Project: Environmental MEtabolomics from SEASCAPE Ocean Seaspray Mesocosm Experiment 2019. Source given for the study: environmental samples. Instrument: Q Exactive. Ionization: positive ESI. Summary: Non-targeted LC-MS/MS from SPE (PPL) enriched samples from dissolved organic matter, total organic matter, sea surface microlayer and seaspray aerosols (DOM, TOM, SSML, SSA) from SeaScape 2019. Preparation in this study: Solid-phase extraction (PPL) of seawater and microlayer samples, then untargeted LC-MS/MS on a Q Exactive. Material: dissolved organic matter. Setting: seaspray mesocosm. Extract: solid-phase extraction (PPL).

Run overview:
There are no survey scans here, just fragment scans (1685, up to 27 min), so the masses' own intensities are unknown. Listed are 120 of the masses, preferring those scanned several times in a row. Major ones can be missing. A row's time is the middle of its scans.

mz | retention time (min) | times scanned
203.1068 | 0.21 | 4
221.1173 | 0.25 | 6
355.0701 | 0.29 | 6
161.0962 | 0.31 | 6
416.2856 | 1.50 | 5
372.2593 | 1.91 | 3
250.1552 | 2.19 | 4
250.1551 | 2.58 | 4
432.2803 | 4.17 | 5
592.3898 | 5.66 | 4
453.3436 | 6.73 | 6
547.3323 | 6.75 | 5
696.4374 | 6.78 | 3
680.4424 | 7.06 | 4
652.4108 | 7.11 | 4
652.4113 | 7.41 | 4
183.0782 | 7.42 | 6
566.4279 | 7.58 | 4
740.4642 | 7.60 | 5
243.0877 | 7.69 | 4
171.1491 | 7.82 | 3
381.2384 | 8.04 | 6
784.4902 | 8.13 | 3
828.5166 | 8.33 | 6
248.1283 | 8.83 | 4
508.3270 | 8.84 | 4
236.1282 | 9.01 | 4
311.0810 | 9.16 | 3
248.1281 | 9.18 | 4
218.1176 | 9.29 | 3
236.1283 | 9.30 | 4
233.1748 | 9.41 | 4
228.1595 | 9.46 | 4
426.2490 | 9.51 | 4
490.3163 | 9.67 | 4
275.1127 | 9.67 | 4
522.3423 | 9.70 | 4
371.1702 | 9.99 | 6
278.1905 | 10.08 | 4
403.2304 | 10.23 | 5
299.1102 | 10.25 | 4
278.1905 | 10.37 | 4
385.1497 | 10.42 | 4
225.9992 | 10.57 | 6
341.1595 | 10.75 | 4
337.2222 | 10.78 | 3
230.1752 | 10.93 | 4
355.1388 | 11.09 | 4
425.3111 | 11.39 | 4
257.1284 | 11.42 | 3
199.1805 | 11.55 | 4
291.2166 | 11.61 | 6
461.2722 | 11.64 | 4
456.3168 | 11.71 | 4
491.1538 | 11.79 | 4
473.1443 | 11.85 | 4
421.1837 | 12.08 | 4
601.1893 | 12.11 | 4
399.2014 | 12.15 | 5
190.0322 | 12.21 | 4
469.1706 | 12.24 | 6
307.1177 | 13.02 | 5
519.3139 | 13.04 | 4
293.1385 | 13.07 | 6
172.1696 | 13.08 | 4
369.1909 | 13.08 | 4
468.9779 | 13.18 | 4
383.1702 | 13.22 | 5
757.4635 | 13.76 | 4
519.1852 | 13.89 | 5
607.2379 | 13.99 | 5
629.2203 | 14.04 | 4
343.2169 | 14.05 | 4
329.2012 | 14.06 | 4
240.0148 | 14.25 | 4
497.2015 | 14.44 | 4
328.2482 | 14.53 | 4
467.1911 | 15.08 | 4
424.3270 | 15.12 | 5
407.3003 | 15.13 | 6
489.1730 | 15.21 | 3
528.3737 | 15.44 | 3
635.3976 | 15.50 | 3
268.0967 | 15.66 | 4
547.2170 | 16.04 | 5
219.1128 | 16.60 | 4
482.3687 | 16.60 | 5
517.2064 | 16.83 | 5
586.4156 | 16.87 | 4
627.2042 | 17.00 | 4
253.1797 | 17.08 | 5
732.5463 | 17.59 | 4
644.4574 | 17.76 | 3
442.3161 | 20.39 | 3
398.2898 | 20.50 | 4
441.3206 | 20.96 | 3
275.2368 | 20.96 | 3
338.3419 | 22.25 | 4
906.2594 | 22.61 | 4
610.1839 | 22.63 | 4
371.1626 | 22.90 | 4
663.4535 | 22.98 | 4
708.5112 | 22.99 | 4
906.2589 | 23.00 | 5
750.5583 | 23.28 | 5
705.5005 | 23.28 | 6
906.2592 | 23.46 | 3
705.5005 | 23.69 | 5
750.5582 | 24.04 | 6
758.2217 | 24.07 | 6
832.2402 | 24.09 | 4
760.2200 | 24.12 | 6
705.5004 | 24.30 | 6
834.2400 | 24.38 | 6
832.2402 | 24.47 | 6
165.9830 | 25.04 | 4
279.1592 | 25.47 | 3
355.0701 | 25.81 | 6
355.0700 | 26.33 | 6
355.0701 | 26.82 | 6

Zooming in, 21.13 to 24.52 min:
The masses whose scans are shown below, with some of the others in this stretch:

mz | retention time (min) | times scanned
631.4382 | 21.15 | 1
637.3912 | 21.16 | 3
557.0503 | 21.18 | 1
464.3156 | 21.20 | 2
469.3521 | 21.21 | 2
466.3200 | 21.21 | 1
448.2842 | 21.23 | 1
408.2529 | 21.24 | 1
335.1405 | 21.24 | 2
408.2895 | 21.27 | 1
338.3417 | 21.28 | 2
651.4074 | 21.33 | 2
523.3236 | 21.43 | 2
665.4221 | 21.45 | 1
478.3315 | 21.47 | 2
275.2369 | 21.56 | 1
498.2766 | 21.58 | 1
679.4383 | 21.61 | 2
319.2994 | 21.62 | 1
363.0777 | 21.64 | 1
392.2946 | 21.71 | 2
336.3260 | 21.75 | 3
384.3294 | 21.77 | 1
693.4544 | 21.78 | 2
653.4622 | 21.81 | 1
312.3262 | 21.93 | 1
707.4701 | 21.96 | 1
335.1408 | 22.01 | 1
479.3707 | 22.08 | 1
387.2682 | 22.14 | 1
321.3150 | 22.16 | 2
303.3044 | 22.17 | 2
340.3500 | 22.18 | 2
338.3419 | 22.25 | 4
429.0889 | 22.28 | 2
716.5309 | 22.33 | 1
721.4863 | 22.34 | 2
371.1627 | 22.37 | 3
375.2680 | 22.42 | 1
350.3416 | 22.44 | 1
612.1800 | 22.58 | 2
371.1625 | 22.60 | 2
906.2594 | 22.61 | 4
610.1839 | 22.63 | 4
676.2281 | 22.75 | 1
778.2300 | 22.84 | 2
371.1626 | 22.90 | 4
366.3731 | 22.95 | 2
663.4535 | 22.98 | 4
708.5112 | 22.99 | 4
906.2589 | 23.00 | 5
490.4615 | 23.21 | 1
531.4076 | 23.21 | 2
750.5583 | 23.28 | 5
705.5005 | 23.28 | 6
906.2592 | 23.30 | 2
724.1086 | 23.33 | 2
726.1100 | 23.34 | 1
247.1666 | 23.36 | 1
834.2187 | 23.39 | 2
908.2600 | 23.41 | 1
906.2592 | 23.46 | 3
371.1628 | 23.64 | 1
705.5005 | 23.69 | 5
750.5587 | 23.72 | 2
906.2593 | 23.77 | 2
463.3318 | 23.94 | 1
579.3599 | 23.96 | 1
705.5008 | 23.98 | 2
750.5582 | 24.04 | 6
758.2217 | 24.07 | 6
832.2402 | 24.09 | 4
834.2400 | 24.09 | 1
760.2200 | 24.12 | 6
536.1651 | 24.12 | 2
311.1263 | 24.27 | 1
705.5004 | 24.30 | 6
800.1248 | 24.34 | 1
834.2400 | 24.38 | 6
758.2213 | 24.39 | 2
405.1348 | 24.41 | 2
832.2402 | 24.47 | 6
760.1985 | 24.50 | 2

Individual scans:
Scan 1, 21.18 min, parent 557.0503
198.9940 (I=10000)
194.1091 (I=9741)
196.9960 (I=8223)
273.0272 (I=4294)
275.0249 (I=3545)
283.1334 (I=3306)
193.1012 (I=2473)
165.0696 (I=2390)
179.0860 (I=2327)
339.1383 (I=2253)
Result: Not annotated.

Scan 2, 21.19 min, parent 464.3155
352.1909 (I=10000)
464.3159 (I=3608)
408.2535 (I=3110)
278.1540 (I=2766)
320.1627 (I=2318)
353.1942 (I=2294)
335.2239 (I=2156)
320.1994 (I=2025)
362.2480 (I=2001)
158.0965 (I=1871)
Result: The ion is C30H42NO3+. Estimated probability 0.92.
Annotated peaks: 158.0965 = C11H12N+; 278.1540 = C19H20NO+; 335.2239 = C23H29NO+•; 352.1909 = C22H26NO3+; 362.2480 = C25H32NO+; 408.2535 = C26H34NO3+; 464.3159 = precursor

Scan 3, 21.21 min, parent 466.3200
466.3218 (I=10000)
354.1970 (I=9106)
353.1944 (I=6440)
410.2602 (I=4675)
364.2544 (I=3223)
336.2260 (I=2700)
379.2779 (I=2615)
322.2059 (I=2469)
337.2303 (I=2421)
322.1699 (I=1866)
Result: No confident match or formula.

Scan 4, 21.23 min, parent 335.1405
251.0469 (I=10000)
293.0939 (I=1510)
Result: Ion C18H24O4P+, likely [M+H]+ of C18H23O4P; structure open. Estimated probability 0.98. Class: Organic phosphoric acids and derivatives.
Annotated peaks: 251.0469 = C12H12O4P+; 293.0939 = C15H18O4P+
Possible structures for C18H23O4P [M+H]+ (probability): bis(2-propan-2-ylphenyl) hydrogen phosphate, CC(C)c1ccccc1OP(=O)(O)Oc1ccccc1C(C)C (6%); bis(4-propan-2-ylphenyl) hydrogen phosphate, CC(C)c1ccc(OP(=O)(O)Oc2ccc(C(C)C)cc2)cc1 (6%); bis(3-propan-2-ylphenyl) hydrogen phosphate, CC(C)c1cccc(OP(=O)(O)Oc2cccc(C(C)C)c2)c1 (6%); other (82%)

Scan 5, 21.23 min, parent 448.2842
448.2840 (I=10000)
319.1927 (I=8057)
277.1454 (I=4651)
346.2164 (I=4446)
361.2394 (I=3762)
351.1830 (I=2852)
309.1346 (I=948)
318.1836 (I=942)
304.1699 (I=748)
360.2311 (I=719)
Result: Ion formula probably C29H38NO3+. Estimated probability 0.86.
Annotated peaks: 277.1454 = C19H19NO+•; 304.1699 = C21H22NO+; 309.1346 = C19H19NO3+•; 319.1927 = C22H25NO+•; 346.2164 = C24H28NO+; 351.1830 = C22H25NO3+•; 360.2311 = C25H30NO+; 361.2394 = C25H31NO+•; 448.2840 = precursor

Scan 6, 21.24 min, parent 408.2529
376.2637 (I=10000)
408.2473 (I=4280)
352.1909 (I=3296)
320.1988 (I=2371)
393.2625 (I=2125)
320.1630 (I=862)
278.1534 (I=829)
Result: Ion C26H34NO3+, likely [M+H]+ of C26H33NO3; structure open.

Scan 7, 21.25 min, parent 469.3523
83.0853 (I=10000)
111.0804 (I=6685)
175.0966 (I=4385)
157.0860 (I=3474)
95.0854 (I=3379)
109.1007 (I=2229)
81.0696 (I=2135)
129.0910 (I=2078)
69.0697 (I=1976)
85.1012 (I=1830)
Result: Ion formula probably C27H49O6+. Estimated probability 0.88.
Annotated peaks: 69.0697 = C5H9+; 81.0696 = C6H9+; 83.0853 = C6H11+; 85.1012 = C6H13+; 95.0854 = C7H11+; 109.1007 = C8H13+; 111.0804 = C7H11O+; 129.0910 = C7H13O2+; 157.0860 = C8H13O3+; 175.0966 = C8H15O4+

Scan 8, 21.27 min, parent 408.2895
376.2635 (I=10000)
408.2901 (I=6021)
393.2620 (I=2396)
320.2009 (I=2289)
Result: Ion C27H38NO2+, likely [M+H]+ of C27H37NO2; structure open. Estimated probability 0.86.
Annotated peaks: 320.2009 = C22H26NO+; 376.2635 = C26H34NO+; 408.2901 = precursor

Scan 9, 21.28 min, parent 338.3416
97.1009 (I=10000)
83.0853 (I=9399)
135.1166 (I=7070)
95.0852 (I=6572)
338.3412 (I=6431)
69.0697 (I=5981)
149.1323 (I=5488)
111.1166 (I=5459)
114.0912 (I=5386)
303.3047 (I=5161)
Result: Ion C22H44NO+, likely [M+H]+ of C22H43NO; structure open. Estimated probability 0.97. Class: Fatty Acyls.
Annotated peaks: 69.0697 = C5H9+; 83.0853 = C6H11+; 95.0852 = C7H11+; 97.1009 = C7H13+; 111.1166 = C8H15+; 114.0912 = C6H12NO+; 135.1166 = C10H15+; 149.1323 = C11H17+; 303.3047 = C22H39+; 338.3412 = precursor

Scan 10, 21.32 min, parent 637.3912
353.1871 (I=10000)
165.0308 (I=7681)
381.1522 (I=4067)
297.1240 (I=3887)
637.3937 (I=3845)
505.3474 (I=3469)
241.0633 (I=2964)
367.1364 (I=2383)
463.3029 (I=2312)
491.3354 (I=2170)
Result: Ion formula probably C33H58NaO10+. A better scan would help confirm this. Estimated probability 0.77.
Annotated peaks: 367.1364 = C16H24NaO8+; 381.1522 = C17H26NaO8+; 463.3029 = C25H44NaO6+; 637.3937 = precursor

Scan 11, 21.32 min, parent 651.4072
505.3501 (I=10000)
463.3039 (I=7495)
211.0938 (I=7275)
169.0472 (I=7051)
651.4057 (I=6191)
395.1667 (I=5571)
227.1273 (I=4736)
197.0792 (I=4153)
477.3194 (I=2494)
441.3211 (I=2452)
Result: Ion formula probably C34H60NaO10+.
Annotated peaks: 169.0472 = C6H10NaO4+; 197.0792 = C8H14NaO4+; 211.0938 = C9H16NaO4+; 227.1273 = C12H19O4+; 395.1667 = C18H28NaO8+; 441.3211 = C25H45O6+; 505.3501 = C28H50NaO6+; 651.4057 = precursor

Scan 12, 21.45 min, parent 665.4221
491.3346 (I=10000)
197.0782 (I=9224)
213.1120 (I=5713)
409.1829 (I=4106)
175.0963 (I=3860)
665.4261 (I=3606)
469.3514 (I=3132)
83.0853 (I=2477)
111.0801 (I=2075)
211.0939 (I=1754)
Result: Ion formula probably C35H62NaO10+.
Annotated peaks: 83.0853 = C6H11+; 111.0801 = C7H11O+; 175.0963 = C8H15O4+; 197.0782 = C8H14NaO4+; 211.0939 = C9H16NaO4+; 213.1120 = C11H17O4+; 409.1829 = C19H30NaO8+; 469.3514 = C27H49O6+; 665.4261 = precursor

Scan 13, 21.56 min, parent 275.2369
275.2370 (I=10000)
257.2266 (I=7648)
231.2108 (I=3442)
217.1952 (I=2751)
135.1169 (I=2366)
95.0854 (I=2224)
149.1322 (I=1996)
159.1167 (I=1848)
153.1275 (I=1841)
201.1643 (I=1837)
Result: The ion is C19H31O+. Estimated probability 1.00.
Annotated peaks: 95.0854 = C7H11+; 135.1169 = C10H15+; 149.1322 = C11H17+; 153.1275 = C10H17O+; 159.1167 = C12H15+; 201.1643 = C15H21+; 217.1952 = C16H25+; 231.2108 = C17H27+; 257.2266 = C19H29+; 275.2370 = precursor

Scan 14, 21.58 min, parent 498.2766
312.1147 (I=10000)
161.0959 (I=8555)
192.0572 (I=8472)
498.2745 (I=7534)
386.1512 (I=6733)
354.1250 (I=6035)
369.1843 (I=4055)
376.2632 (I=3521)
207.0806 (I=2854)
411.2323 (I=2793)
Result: Formula candidates: C29H41NO4P+, score 0.26.

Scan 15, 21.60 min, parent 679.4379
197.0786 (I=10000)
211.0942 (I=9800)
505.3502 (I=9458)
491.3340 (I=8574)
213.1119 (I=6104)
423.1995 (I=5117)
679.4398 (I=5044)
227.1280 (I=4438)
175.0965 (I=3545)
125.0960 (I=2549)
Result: Ion formula probably C36H64NaO10+.
Annotated peaks: 125.0960 = C8H13O+; 175.0965 = C8H15O4+; 197.0786 = C8H14NaO4+; 211.0942 = C9H16NaO4+; 213.1119 = C11H17O4+; 227.1280 = C12H19O4+; 423.1995 = C20H32NaO8+; 491.3340 = C27H48NaO6+; 679.4398 = precursor

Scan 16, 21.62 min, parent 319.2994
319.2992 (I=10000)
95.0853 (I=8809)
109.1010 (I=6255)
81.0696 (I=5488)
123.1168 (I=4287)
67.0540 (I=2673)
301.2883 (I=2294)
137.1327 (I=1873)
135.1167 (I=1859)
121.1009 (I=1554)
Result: Ion C22H39O+, likely [M+H-H2O]+ of C22H40O2; structure open. Estimated probability 0.83. Class: Fatty Acyls.
Annotated peaks: 67.0540 = C5H7+; 81.0696 = C6H9+; 95.0853 = C7H11+; 109.1010 = C8H13+; 121.1009 = C9H13+; 123.1168 = C9H15+; 135.1167 = C10H15+; 137.1327 = C10H17+; 301.2883 = C22H37+; 319.2992 = precursor

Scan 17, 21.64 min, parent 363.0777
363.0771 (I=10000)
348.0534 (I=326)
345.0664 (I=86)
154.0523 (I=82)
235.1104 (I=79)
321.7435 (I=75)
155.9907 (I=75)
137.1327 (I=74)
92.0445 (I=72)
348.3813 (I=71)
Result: Neutral losses: H2O to 345.0664. By mass alone: 137.1327 C10H17+. Formula candidates: C17H17Cl2N4O+, score 0.09.

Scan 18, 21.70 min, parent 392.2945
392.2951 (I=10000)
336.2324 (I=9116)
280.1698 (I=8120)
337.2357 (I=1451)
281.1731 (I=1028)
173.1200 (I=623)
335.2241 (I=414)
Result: Ion C27H38NO+, likely [M+H]+ of C27H37NO; structure open. Estimated probability 0.80.
Annotated peaks: 280.1698 = C19H22NO+; 336.2324 = C23H30NO+; 392.2951 = precursor

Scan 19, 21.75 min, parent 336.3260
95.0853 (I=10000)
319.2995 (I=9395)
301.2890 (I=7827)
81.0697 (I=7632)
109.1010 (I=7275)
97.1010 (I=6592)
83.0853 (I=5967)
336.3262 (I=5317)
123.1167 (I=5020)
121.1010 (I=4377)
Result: A weak lead: FA 22:2 amide, C22H41NO, [M+H]+. Estimated probability 0.56.
Annotated peaks: 81.0697 = C6H9+; 83.0853 = C6H11+; 95.0853 = C7H11+; 97.1010 = C7H13+; 109.1010 = C8H13+; 121.1010 = C9H13+; 123.1167 = C9H15+; 301.2890 = C22H37+; 319.2995 = C22H39O+; 336.3262 = precursor

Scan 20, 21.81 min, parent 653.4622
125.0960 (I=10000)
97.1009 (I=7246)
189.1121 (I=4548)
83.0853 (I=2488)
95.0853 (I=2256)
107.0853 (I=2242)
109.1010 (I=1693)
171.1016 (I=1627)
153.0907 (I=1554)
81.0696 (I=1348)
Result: Ion formula probably C37H65O9+. Estimated probability 0.77.
Annotated peaks: 81.0696 = C6H9+; 83.0853 = C6H11+; 95.0853 = C7H11+; 97.1009 = C7H13+; 107.0853 = C8H11+; 109.1010 = C8H13+; 125.0960 = C8H13O+; 153.0907 = C9H13O2+; 171.1016 = C9H15O3+; 189.1121 = C9H17O4+

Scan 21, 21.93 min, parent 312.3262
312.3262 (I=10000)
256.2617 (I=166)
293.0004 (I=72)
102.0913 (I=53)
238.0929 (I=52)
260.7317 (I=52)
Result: Ion formula probably C20H42NO+.

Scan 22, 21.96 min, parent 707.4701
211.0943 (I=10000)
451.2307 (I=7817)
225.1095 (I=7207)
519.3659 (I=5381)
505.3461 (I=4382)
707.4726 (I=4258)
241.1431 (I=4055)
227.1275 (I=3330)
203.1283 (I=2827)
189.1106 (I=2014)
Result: No confident match or formula.

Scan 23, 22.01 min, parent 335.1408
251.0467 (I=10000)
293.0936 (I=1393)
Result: Ion C18H24O4P+, likely [M+H]+ of C18H23O4P; structure open. Estimated probability 0.98. Class: Organic phosphoric acids and derivatives.
Annotated peaks: 251.0467 = C12H12O4P+; 293.0936 = C15H18O4P+
Possible structures for C18H23O4P [M+H]+ (probability): bis(2-propan-2-ylphenyl) hydrogen phosphate, CC(C)c1ccccc1OP(=O)(O)Oc1ccccc1C(C)C (6%); bis(4-propan-2-ylphenyl) hydrogen phosphate, CC(C)c1ccc(OP(=O)(O)Oc2ccc(C(C)C)cc2)cc1 (6%); bis(3-propan-2-ylphenyl) hydrogen phosphate, CC(C)c1cccc(OP(=O)(O)Oc2cccc(C(C)C)c2)c1 (6%); other (82%)

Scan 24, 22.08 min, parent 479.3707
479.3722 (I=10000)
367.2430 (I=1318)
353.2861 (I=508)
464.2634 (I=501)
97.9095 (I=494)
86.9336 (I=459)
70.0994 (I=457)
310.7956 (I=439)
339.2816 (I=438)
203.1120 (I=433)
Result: Ion formula probably C27H52NaO5+. A better scan would help confirm this.

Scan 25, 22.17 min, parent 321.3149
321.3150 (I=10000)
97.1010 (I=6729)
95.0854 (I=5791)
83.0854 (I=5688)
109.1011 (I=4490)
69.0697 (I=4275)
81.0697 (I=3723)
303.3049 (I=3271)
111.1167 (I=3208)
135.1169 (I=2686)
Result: The ion is C22H41O+. Estimated probability 0.99.
Annotated peaks: 69.0697 = C5H9+; 81.0697 = C6H9+; 83.0854 = C6H11+; 95.0854 = C7H11+; 97.1010 = C7H13+; 109.1011 = C8H13+; 111.1167 = C8H15+; 135.1169 = C10H15+; 303.3049 = C22H39+; 321.3150 = precursor

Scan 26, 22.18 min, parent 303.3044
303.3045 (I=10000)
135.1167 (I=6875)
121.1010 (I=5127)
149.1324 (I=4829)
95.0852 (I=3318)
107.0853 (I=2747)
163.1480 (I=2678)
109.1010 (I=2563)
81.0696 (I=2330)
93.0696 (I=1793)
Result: The ion is C22H39+. May be an in-source fragment. Estimated probability 1.00.
Annotated peaks: 81.0696 = C6H9+; 93.0696 = C7H9+; 95.0852 = C7H11+; 107.0853 = C8H11+; 109.1010 = C8H13+; 121.1010 = C9H13+; 135.1167 = C10H15+; 149.1324 = C11H17+; 163.1480 = C12H19+; 303.3045 = precursor

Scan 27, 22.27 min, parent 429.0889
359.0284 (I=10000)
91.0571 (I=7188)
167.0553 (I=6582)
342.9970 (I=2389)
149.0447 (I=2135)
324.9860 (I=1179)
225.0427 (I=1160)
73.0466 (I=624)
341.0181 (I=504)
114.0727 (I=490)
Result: Reads as siloxane background ion. Estimated probability 0.95.

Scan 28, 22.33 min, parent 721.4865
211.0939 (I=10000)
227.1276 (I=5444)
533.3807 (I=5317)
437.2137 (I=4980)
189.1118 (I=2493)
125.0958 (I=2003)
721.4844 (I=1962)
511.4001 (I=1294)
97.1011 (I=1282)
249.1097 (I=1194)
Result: Ion formula probably C39H70NaO10+. Estimated probability 0.66.
Annotated peaks: 97.1011 = C7H13+; 125.0958 = C8H13O+; 189.1118 = C9H17O4+; 211.0939 = C9H16NaO4+; 227.1276 = C12H19O4+; 249.1097 = C12H18NaO4+; 437.2137 = C21H34NaO8+; 511.4001 = C30H55O6+; 533.3807 = C30H54NaO6+; 721.4844 = precursor

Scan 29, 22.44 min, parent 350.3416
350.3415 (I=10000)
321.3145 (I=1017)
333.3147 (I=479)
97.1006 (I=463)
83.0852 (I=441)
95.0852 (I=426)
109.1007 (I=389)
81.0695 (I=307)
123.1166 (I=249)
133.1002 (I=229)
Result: The ion is C23H44NO+. Estimated probability 0.99.
Annotated peaks: 81.0695 = C6H9+; 83.0852 = C6H11+; 95.0852 = C7H11+; 97.1006 = C7H13+; 109.1007 = C8H13+; 123.1166 = C9H15+; 133.1002 = C10H13+; 321.3145 = C22H41O+; 333.3147 = C23H41O+; 350.3415 = precursor

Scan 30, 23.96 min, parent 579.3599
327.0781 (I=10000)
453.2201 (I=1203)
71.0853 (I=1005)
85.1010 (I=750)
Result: Ion C36H52O4P+, likely [M+H]+ of C36H51O4P; structure open. Estimated probability 0.95. Class: Organic phosphoric acids and derivatives.
Annotated peaks: 71.0853 = C5H11+; 85.1010 = C6H13+; 327.0781 = C18H16O4P+
Possible structures for C36H51O4P [M+H]+ (probability): bis(4-nonylphenyl) phenyl phosphate, CCCCCCCCCc1ccc(OP(=O)(Oc2ccccc2)Oc2ccc(CCCCCCCCC)cc2)cc1 (5%); bis(2-nonylphenyl) phenyl phosphate, CCCCCCCCCc1ccccc1OP(=O)(Oc1ccccc1)Oc1ccccc1CCCCCCCCC (5%); other (90%)

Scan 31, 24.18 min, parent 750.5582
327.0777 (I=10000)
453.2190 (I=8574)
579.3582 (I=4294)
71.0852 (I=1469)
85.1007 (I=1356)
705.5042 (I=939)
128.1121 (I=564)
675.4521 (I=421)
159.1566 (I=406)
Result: By mass alone: 85.1007 C6H13+, 71.0852 C5H11+. Formula candidates: C47H77NO4P+, score 0.21.

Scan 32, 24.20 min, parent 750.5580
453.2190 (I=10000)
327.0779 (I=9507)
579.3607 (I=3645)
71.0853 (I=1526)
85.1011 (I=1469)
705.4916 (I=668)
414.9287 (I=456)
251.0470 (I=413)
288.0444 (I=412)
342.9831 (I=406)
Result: By mass alone: 85.1011 C6H13+, 71.0853 C5H11+.

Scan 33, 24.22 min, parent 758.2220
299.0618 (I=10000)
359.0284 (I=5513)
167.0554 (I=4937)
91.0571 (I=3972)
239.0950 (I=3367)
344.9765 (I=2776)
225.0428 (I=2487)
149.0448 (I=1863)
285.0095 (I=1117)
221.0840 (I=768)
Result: Reads as siloxane background ion. Estimated probability 0.95.

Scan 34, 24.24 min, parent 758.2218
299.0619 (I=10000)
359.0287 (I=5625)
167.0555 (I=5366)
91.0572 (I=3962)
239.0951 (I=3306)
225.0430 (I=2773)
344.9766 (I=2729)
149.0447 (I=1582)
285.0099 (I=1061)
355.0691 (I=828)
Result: Reads as siloxane background ion. Estimated probability 0.95.

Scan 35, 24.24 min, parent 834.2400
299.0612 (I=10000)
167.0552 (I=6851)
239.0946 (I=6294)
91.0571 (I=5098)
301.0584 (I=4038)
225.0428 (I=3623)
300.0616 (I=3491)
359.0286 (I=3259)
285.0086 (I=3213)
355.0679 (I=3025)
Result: Reads as siloxane background ion. A better scan would help confirm this. Estimated probability 0.93.

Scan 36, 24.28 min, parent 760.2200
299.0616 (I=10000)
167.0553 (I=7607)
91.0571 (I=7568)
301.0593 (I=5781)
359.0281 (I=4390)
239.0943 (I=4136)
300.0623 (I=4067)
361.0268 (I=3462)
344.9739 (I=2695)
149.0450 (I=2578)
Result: Reads as siloxane background ion. Estimated probability 0.95.

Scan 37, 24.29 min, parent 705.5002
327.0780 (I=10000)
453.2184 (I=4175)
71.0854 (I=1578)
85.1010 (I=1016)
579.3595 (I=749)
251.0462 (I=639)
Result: Ion formula probably C45H70O4P+. Estimated probability 0.67. Class: Organic phosphoric acids and derivatives.
Annotated peaks: 71.0854 = C5H11+; 85.1010 = C6H13+; 251.0462 = C12H12O4P+; 327.0780 = C18H16O4P+; 453.2184 = C27H34O4P+; 579.3595 = C36H52O4P+
Possible structures for C45H69O4P [M+H]+ (probability): tris(2-nonylphenyl) phosphate, CCCCCCCCCc1ccccc1OP(=O)(Oc1ccccc1CCCCCCCCC)Oc1ccccc1CCCCCCCCC (9%); tris[2-(7-methyloctyl)phenyl] phosphate, CC(C)CCCCCCc1ccccc1OP(=O)(Oc1ccccc1CCCCCCC(C)C)Oc1ccccc1CCCCCCC(C)C (7%); tris(4-nonylphenyl) phosphate, CCCCCCCCCc1ccc(OP(=O)(Oc2ccc(CCCCCCCCC)cc2)Oc2ccc(CCCCCCCCC)cc2)cc1 (7%); CCCCCCC(C)(C)c1ccc(OP(=O)(Oc2ccc(C(C)(C)CCCCCC)cc2)Oc2ccc(C(C)(C)CCCCCC)cc2)cc1 (in silico) (4%); other (73%)

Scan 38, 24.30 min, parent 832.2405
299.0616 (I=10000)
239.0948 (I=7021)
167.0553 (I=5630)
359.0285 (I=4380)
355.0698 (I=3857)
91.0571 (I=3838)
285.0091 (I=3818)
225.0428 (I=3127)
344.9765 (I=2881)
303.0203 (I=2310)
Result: Reads as siloxane background ion. Estimated probability 0.95.

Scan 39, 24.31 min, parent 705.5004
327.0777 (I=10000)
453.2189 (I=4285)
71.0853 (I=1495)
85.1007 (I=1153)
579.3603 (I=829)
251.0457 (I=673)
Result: Ion formula probably C45H70O4P+. Estimated probability 0.67. Class: Organic phosphoric acids and derivatives.
Annotated peaks: 71.0853 = C5H11+; 85.1007 = C6H13+; 251.0457 = C12H12O4P+; 327.0777 = C18H16O4P+; 453.2189 = C27H34O4P+; 579.3603 = C36H52O4P+
Possible structures for C45H69O4P [M+H]+ (probability): tris(2-nonylphenyl) phosphate, CCCCCCCCCc1ccccc1OP(=O)(Oc1ccccc1CCCCCCCCC)Oc1ccccc1CCCCCCCCC (9%); tris[2-(7-methyloctyl)phenyl] phosphate, CC(C)CCCCCCc1ccccc1OP(=O)(Oc1ccccc1CCCCCCC(C)C)Oc1ccccc1CCCCCCC(C)C (7%); tris(4-nonylphenyl) phosphate, CCCCCCCCCc1ccc(OP(=O)(Oc2ccc(CCCCCCCCC)cc2)Oc2ccc(CCCCCCCCC)cc2)cc1 (7%); CCCCCCC(C)(C)c1ccc(OP(=O)(Oc2ccc(C(C)(C)CCCCCC)cc2)Oc2ccc(C(C)(C)CCCCCC)cc2)cc1 (in silico) (4%); other (73%)

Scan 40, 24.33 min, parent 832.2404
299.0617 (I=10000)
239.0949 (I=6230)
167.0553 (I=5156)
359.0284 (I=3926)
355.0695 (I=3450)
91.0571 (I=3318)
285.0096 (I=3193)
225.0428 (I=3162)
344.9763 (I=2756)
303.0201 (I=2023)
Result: Reads as siloxane background ion. Estimated probability 0.95.

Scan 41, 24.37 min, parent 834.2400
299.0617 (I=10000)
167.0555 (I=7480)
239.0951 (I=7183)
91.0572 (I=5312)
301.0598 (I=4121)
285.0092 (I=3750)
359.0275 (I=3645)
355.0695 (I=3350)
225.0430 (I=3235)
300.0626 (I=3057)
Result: Reads as siloxane background ion. A better scan would help confirm this. Estimated probability 0.93.

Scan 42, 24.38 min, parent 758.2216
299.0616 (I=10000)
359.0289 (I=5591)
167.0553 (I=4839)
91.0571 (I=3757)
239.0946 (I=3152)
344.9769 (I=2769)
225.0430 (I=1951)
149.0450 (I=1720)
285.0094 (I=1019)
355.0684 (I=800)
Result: Reads as siloxane background ion. Estimated probability 0.95.

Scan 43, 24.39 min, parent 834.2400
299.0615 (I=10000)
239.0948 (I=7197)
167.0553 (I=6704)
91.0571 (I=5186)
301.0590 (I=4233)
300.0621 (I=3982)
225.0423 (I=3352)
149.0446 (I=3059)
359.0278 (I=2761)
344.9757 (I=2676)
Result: Reads as siloxane background ion. A better scan would help confirm this. Estimated probability 0.93.

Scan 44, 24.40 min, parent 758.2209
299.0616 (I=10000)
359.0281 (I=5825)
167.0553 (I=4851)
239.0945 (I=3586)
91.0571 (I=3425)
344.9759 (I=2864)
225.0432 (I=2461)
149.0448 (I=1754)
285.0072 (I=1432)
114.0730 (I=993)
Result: Reads as siloxane background ion. Estimated probability 0.95.

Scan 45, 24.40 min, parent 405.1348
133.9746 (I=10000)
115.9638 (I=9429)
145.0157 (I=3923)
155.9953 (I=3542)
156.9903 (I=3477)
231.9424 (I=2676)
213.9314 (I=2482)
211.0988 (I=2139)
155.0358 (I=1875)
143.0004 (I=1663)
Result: Unassigned.

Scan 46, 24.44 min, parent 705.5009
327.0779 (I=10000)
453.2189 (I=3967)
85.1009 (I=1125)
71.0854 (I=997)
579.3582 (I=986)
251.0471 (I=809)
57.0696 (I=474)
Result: Ion formula probably C45H70O4P+. Estimated probability 0.67. Class: Organic phosphoric acids and derivatives.
Annotated peaks: 57.0696 = C4H9+; 71.0854 = C5H11+; 85.1009 = C6H13+; 251.0471 = C12H12O4P+; 327.0779 = C18H16O4P+; 453.2189 = C27H34O4P+; 579.3582 = C36H52O4P+
Possible structures for C45H69O4P [M+H]+ (probability): tris(2-nonylphenyl) phosphate, CCCCCCCCCc1ccccc1OP(=O)(Oc1ccccc1CCCCCCCCC)Oc1ccccc1CCCCCCCCC (9%); tris[2-(7-methyloctyl)phenyl] phosphate, CC(C)CCCCCCc1ccccc1OP(=O)(Oc1ccccc1CCCCCCC(C)C)Oc1ccccc1CCCCCCC(C)C (7%); tris(4-nonylphenyl) phosphate, CCCCCCCCCc1ccc(OP(=O)(Oc2ccc(CCCCCCCCC)cc2)Oc2ccc(CCCCCCCCC)cc2)cc1 (7%); CCCCCCC(C)(C)c1ccc(OP(=O)(Oc2ccc(C(C)(C)CCCCCC)cc2)Oc2ccc(C(C)(C)CCCCCC)cc2)cc1 (in silico) (4%); other (73%)

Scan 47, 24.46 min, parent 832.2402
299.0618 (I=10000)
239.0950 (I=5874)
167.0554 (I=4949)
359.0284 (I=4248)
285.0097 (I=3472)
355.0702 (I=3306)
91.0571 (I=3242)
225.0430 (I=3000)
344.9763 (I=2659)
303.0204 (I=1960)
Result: Reads as siloxane background ion. Estimated probability 0.95.

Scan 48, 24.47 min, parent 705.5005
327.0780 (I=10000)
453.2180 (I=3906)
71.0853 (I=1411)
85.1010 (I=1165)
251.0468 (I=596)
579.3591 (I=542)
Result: Ion formula probably C45H70O4P+. Estimated probability 0.67. Class: Organic phosphoric acids and derivatives.
Annotated peaks: 71.0853 = C5H11+; 85.1010 = C6H13+; 251.0468 = C12H12O4P+; 327.0780 = C18H16O4P+; 453.2180 = C27H34O4P+; 579.3591 = C36H52O4P+
Possible structures for C45H69O4P [M+H]+ (probability): tris(2-nonylphenyl) phosphate, CCCCCCCCCc1ccccc1OP(=O)(Oc1ccccc1CCCCCCCCC)Oc1ccccc1CCCCCCCCC (9%); tris[2-(7-methyloctyl)phenyl] phosphate, CC(C)CCCCCCc1ccccc1OP(=O)(Oc1ccccc1CCCCCCC(C)C)Oc1ccccc1CCCCCCC(C)C (7%); tris(4-nonylphenyl) phosphate, CCCCCCCCCc1ccc(OP(=O)(Oc2ccc(CCCCCCCCC)cc2)Oc2ccc(CCCCCCCCC)cc2)cc1 (7%); CCCCCCC(C)(C)c1ccc(OP(=O)(Oc2ccc(C(C)(C)CCCCCC)cc2)Oc2ccc(C(C)(C)CCCCCC)cc2)cc1 (in silico) (4%); other (73%)

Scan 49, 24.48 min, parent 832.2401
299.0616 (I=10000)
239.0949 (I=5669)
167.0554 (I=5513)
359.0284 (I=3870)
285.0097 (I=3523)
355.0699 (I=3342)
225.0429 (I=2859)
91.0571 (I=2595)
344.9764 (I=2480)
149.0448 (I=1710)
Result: Reads as siloxane background ion. Estimated probability 0.95.

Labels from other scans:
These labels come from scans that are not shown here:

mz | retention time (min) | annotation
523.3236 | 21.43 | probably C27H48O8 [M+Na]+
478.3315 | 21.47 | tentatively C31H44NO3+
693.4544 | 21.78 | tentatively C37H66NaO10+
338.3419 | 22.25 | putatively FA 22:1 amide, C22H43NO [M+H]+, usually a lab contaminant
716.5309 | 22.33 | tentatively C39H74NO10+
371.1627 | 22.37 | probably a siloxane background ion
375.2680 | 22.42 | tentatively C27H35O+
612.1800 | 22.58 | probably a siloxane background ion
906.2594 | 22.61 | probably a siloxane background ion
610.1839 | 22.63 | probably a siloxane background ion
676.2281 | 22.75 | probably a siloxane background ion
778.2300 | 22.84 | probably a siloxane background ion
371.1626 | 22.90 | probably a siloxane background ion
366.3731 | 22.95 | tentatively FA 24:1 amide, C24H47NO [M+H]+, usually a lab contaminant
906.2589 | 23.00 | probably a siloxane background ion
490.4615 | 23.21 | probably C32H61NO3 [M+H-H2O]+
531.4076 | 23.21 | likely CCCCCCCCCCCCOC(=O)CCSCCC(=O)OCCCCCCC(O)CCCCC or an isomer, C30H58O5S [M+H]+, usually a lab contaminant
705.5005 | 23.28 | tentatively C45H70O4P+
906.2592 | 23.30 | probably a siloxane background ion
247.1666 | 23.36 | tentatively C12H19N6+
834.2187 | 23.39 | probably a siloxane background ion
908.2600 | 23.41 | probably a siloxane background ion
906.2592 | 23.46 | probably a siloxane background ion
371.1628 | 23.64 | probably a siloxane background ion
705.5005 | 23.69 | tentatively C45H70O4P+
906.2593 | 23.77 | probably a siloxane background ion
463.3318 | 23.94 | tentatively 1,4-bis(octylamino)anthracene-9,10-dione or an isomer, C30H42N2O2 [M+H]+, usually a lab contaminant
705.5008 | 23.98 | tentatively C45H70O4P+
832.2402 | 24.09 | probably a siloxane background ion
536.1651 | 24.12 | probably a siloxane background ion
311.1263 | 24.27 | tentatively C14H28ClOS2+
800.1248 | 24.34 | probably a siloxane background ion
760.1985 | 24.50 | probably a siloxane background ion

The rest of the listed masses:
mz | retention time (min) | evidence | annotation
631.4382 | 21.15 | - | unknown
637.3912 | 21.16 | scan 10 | tentatively C33H58NaO10+
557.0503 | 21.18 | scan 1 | unknown
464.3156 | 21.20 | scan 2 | C30H42NO3+
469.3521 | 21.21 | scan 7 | tentatively C27H49O6+
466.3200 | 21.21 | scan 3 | unknown
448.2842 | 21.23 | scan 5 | tentatively C29H38NO3+
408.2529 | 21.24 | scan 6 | probably C26H33NO3 [M+H]+
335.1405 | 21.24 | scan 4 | probably C18H23O4P [M+H]+
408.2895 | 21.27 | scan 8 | probably C27H37NO2 [M+H]+
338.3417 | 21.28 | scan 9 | probably C22H43NO [M+H]+
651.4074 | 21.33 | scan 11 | tentatively C34H60NaO10+
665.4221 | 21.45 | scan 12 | tentatively C35H62NaO10+
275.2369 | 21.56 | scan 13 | C19H31O+
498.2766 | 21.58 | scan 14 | unknown
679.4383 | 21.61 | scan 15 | tentatively C36H64NaO10+
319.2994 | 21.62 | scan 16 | probably C22H40O2 [M+H-H2O]+
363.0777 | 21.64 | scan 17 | unknown
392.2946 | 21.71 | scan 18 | probably C27H37NO [M+H]+
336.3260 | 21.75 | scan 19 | tentatively FA 22:2 amide, C22H41NO [M+H]+, usually a lab contaminant
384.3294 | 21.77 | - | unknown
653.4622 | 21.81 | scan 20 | tentatively C37H65O9+
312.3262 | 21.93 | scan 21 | tentatively C20H42NO+
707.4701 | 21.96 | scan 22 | unknown
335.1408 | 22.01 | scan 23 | probably C18H23O4P [M+H]+
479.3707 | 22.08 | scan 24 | tentatively C27H52NaO5+
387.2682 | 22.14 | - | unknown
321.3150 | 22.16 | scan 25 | C22H41O+
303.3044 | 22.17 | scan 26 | C22H39+
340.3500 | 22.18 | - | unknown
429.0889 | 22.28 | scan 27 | probably a siloxane background ion
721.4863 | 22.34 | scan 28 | tentatively C39H70NaO10+
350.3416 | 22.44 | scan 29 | C23H44NO+
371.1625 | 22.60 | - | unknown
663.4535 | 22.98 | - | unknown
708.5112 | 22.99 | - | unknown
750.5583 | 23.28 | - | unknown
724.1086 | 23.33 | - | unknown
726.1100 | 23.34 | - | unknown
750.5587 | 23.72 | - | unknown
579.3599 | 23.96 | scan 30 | probably C36H51O4P [M+H]+
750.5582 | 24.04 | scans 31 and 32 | unknown
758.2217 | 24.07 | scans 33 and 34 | probably a siloxane background ion
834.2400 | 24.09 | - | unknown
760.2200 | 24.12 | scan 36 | probably a siloxane background ion
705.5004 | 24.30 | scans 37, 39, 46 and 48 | tentatively C45H70O4P+
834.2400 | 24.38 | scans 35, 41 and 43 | probably a siloxane background ion
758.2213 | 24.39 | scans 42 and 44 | probably a siloxane background ion
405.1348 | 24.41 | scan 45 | unknown
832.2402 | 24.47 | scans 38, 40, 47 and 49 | probably a siloxane background ion